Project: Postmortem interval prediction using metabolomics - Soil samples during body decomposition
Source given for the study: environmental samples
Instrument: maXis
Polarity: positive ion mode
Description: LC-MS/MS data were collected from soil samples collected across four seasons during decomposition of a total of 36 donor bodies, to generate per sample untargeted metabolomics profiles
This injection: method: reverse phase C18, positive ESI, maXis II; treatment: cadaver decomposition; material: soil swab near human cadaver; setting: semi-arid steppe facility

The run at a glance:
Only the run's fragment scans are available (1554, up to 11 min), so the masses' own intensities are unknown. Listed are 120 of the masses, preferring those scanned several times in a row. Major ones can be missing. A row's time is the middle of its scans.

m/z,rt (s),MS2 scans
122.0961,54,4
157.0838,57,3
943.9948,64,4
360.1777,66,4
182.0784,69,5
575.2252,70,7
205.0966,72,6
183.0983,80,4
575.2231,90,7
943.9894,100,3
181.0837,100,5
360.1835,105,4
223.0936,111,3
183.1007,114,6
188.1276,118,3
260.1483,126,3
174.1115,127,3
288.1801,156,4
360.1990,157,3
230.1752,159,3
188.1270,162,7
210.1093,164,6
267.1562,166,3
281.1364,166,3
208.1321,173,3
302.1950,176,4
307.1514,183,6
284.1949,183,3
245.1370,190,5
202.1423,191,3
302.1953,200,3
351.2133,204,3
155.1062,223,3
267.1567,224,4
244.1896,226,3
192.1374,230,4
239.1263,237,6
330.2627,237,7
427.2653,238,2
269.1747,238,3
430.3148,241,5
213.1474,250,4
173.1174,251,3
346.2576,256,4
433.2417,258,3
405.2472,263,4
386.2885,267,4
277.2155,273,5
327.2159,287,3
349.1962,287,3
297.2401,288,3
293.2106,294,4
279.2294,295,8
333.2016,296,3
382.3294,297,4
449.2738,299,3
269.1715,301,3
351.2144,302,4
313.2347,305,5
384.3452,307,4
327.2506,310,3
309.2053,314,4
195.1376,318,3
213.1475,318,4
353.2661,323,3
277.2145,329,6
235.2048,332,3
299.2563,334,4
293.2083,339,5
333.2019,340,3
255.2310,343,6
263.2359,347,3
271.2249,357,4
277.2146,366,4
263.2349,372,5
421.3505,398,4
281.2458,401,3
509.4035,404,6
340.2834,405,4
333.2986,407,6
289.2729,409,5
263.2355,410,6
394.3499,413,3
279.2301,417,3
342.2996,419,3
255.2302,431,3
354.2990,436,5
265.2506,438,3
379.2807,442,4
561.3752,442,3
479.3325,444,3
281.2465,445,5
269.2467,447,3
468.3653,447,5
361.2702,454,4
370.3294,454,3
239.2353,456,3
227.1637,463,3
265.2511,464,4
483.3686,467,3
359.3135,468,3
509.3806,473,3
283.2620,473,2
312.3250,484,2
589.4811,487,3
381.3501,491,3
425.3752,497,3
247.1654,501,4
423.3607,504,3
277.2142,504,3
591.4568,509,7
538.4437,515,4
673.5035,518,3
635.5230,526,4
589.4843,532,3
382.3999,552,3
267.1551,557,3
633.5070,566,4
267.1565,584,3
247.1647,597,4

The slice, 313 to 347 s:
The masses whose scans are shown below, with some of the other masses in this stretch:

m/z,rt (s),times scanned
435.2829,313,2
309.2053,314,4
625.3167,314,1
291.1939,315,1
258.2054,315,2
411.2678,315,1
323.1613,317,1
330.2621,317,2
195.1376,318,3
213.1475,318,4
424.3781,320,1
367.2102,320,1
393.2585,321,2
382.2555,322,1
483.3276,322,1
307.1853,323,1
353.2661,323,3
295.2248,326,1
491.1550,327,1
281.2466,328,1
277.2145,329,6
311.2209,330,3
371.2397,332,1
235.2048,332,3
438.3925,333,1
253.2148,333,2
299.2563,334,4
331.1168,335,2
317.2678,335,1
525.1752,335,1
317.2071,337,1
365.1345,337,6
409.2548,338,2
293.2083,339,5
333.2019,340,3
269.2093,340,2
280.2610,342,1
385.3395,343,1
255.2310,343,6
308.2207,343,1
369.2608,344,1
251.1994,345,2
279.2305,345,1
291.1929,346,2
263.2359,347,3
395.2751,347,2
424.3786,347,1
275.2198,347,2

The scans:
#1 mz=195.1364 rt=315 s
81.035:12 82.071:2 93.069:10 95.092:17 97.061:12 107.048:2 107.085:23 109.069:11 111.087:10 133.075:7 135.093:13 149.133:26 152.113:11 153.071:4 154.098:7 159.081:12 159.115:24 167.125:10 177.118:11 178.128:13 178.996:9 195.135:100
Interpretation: Mass differences fit 2 H2O to 159.115. Fragments with one fitting formula: 149.133 C11H17+.

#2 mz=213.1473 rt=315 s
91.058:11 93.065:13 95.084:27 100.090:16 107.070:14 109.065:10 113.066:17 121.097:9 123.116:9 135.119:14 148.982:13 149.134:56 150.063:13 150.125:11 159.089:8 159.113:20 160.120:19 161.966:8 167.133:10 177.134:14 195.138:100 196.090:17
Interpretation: Likely formula C12H20O3 ([M+H]+, ion C12H21O3+).
Assigned peaks:
- 95.084 C7H11+
- 107.070 C4H11O3+
- 109.065 C7H9O+
- 123.116 C9H15+ loss of C3H6O3
- 149.134 C11H17+ loss of CH2O2 + H2O
- 195.138 C12H19O2+ loss of H2O

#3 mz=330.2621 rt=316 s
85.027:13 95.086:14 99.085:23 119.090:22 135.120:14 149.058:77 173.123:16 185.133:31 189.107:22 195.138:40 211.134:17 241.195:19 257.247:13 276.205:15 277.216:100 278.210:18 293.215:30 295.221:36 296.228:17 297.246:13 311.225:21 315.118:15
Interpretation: Tentative composition C18H36NO4+.

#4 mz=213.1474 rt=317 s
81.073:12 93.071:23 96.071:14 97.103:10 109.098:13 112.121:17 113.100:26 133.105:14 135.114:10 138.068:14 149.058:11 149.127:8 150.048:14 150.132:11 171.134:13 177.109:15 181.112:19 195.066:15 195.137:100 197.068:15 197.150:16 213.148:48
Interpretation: Tentative composition C12H21O3+.

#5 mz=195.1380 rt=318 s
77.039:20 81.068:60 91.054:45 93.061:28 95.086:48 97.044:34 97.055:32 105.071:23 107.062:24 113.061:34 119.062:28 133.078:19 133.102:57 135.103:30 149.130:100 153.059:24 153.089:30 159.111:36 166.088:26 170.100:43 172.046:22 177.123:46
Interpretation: Elutes with scan 2, and the two masses fit one molecule, C12H20O3, as [M+H]+ there and [M+H-H2O]+ here. Without that clue: Fragments with one fitting formula: 113.061 C6H9O2+, 95.086 C7H11+.

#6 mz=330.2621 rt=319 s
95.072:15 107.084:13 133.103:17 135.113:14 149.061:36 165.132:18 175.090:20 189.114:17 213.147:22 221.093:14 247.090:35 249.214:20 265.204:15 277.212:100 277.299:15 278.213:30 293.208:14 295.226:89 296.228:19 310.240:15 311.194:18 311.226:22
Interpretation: Tentative composition C18H36NO4+. Much of the strong signal is not assigned to this ion.

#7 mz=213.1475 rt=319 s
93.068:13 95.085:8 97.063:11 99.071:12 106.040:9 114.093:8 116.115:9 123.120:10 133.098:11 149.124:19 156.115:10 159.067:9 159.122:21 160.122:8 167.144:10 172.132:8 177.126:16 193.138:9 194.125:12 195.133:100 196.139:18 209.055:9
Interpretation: Tentative composition C12H21O3+.

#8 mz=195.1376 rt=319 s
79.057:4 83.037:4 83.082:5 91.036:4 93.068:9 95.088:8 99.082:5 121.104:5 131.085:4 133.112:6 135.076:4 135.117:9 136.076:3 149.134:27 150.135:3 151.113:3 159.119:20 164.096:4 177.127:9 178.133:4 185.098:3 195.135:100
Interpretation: Appears at about the same time as scan 2, and the two masses fit one molecule, C12H20O3, as [M+H]+ there and [M+H-H2O]+ here. Without that clue: Mass differences fit H2O to 177.127, CH5N to 164.096, CH2O2 to 149.134, C2H4O2 to 135.117. Fragments with one fitting formula: 149.134 C11H17+, 99.082 C6H11O+.

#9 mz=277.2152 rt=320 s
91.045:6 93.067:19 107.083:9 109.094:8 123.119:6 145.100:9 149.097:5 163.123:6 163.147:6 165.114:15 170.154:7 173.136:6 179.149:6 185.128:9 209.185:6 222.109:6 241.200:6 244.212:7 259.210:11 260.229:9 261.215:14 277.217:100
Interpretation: Tentative composition C18H29O2+.

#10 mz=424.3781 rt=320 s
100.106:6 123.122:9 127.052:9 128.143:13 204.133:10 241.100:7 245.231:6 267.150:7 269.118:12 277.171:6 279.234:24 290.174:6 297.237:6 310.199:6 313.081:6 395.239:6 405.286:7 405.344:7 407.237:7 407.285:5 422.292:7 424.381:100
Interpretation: Fragments with one fitting formula: 128.143 C8H18N+.

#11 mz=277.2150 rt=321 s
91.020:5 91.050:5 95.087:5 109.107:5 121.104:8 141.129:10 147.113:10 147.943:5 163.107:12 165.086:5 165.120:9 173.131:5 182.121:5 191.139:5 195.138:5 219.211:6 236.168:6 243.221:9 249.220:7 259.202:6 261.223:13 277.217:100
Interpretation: Tentative composition C18H29O2+.

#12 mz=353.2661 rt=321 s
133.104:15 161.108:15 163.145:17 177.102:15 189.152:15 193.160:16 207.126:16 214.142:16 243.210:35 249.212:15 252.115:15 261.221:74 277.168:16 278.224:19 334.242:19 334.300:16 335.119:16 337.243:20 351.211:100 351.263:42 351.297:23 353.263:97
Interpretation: Unassigned.

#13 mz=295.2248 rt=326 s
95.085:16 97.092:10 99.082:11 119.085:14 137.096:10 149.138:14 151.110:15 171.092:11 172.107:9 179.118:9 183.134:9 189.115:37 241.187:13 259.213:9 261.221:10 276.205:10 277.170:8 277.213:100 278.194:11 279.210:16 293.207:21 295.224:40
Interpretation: Tentative composition C18H31O3+.
Assigned peaks:
- 95.085 C7H11+
- 99.082 C6H11O+
- 119.085 C9H11+
- 137.096 C9H13O+
- 277.213 C18H29O2+ loss of H2O
- 295.224 C18H31O3+ precursor

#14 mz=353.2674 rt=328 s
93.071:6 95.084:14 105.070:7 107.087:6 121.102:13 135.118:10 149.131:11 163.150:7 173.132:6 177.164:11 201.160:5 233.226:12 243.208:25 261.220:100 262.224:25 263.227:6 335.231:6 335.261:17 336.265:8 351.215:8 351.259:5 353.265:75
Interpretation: Tentatively the lipid MG 18:3 (C21H36O4, [M+H]+).
Assigned peaks:
- 93.071 C7H9+
- 95.084 C7H11+
- 105.070 C8H9+
- 107.087 C8H11+
- 121.102 C9H13+
- 135.118 C10H15+
- 149.131 C11H17+
- 173.132 C13H17+
- 177.164 C13H21+
- 233.226 C17H29+
- 243.208 C18H27+
- 261.220 C18H29O+ loss of C3H8O3
- 335.261 C21H35O3+ loss of H2O
- 353.265 C21H37O4+ precursor

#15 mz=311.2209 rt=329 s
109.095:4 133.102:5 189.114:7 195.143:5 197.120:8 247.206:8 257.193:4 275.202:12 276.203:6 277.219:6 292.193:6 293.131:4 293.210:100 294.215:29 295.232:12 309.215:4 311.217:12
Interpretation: Likely formula C18H30O4 ([M+H]+, ion C18H31O4+).
Assigned peaks:
- 133.102 C10H13+
- 189.114 C9H17O4+
- 247.206 C17H27O+ loss of CH2O2 + H2O
- 257.193 C18H25O+ loss of 3 H2O
- 275.202 C18H27O2+ loss of 2 H2O
- 293.210 C18H29O3+ loss of H2O
Candidates for C18H30O4 [M+H]+, with the chance of each:
- Plymuthipyranone B, CCCCCCCCCC1CC(=O)C(=C(O)CCC)C(=O)O1 (0.06)
- 3-(1-hydroxyoctylidene)-6-pentyloxane-2,4-dione, CCCCCCCC(O)=C1C(=O)CC(CCCCC)OC1=O (0.04)
- not listed (0.90)

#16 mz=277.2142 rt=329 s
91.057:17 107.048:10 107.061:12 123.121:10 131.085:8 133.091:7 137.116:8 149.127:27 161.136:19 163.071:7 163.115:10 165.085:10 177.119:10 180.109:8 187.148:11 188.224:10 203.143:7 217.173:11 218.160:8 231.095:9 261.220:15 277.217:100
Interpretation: Tentative composition C18H29O2+. This scan alone may not settle the call.

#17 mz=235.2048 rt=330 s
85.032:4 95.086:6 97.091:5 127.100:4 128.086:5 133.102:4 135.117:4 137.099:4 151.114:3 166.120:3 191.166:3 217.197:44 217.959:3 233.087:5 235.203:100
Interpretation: Tentative composition C16H27O+.
Assigned peaks:
- 95.086 C7H11+
- 133.102 C10H13+
- 135.117 C10H15+
- 217.197 C16H25+ loss of H2O
Candidates for C16H26O [M+H]+, with the chance of each:
- 7-tert-butyl-1-ethenyl-2-oxadispiro[2.0.54.23]undecane, C=CC1OC12CCC21CCC(C(C)(C)C)CC1 (0.14)
- C=C1CC2(C)OC3(CC2C(C)C)C(C)CCC13 (0.07)
- C=C1C2CC(CC2C2CCCC(O)C2)C1(C)C (0.04)
- not listed (0.75)

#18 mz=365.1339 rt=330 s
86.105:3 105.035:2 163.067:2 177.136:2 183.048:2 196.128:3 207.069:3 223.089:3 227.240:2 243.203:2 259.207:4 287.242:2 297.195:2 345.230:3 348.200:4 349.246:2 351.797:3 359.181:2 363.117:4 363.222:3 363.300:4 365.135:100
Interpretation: Ion formula C20H22NaO5+; adduct and structure open. Another ion of the same compound would help confirm this.

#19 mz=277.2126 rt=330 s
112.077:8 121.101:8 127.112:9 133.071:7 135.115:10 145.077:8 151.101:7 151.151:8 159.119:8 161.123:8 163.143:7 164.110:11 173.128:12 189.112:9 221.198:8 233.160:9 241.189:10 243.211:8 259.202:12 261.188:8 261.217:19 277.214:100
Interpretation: Tentative composition C18H29O2+. This scan alone may not settle the call.

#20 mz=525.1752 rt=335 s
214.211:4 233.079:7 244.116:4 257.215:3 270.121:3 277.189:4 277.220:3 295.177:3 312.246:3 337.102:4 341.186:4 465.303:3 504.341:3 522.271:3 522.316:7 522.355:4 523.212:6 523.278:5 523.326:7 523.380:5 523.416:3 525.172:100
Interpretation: Tentative composition C26H30NaO10+. Another ion of the same compound would help confirm this.

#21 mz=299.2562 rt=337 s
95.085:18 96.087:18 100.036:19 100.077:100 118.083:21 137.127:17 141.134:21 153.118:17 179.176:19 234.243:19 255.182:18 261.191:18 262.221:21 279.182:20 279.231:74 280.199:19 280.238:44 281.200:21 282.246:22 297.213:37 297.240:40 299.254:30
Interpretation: Tentative composition C18H35O3+. This scan alone may not settle the call. Much of the strong signal is not assigned to this ion.

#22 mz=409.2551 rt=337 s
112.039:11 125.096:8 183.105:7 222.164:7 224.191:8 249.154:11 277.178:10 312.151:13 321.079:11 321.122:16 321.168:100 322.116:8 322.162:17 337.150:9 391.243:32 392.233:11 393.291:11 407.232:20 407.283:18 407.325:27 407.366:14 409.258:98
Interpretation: Mass differences fit NH3 to 392.233, H2O to 391.243.

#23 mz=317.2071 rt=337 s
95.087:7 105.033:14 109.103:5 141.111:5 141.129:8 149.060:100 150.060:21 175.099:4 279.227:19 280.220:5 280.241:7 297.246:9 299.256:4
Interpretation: Tentative composition C18H30NaO3+. Another ion of the same compound would help confirm this.
Assigned peaks:
- 95.087 C7H11+
- 141.129 C9H17O+
- 149.060 C9H9O2+

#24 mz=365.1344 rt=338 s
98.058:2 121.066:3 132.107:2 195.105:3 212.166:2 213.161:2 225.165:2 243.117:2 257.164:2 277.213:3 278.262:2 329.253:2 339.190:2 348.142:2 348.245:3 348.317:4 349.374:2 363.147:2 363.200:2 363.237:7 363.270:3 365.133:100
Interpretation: Tentative composition C20H22NaO5+. Another ion of the same compound would help confirm this.

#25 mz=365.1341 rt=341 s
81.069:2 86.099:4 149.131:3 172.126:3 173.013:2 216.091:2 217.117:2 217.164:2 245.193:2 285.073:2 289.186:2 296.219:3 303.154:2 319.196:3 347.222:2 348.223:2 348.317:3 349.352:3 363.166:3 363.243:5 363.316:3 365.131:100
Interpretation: Ion formula C20H22NaO5+; adduct and structure open. Another ion of the same compound would help confirm this.

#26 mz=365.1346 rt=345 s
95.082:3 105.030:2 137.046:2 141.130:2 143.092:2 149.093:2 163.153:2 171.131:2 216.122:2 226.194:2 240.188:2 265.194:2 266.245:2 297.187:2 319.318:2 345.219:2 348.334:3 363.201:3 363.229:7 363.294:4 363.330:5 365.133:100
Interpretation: Ion formula C20H22NaO5+; adduct and structure open. Another ion of the same compound would help confirm this.

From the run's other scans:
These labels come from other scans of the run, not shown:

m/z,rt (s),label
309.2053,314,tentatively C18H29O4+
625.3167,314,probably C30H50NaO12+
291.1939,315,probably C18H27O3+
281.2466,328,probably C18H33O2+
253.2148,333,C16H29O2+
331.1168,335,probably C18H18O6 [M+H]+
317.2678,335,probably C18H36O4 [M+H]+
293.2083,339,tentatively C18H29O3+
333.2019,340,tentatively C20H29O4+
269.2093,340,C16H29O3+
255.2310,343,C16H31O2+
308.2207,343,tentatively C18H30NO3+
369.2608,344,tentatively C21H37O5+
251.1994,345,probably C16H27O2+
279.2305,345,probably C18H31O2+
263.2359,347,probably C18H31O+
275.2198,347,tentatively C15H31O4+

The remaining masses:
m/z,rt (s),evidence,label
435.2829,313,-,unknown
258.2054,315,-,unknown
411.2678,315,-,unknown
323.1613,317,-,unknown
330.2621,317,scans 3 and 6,tentatively C18H36NO4+
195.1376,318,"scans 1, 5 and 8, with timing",probably [M+H-H2O]+ of the molecule that gives 213.1475 (C12H20O3)
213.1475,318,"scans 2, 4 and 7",probably C12H20O3 [M+H]+
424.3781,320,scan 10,unknown
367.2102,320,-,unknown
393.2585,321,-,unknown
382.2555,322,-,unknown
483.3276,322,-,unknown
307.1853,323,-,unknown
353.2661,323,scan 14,"tentatively MG 18:3, C21H36O4 [M+H]+"
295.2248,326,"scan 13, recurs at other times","tentatively C18H31O3+ (perhaps background, or a peak's tail)"
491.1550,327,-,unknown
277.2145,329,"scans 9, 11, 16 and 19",tentatively C18H29O2+
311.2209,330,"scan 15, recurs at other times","probably C18H30O4 [M+H]+ (perhaps background, or a peak's tail)"
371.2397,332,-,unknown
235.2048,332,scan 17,tentatively C16H27O+
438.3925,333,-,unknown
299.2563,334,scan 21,tentatively C18H35O3+ (the spectrum may be mixed)
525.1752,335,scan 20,tentatively C26H30NaO10+
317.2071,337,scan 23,tentatively C18H30NaO3+
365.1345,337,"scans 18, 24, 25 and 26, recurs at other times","probably C20H22NaO5+ (perhaps background, or a peak's tail)"
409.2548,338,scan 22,unknown
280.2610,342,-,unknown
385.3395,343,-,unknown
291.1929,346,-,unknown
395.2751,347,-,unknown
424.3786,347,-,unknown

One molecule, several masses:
- At 318 s, 2 masses probably come from one molecule, C12H20O3: 213.1475 [M+H]+ and 195.1376 [M+H-H2O]+.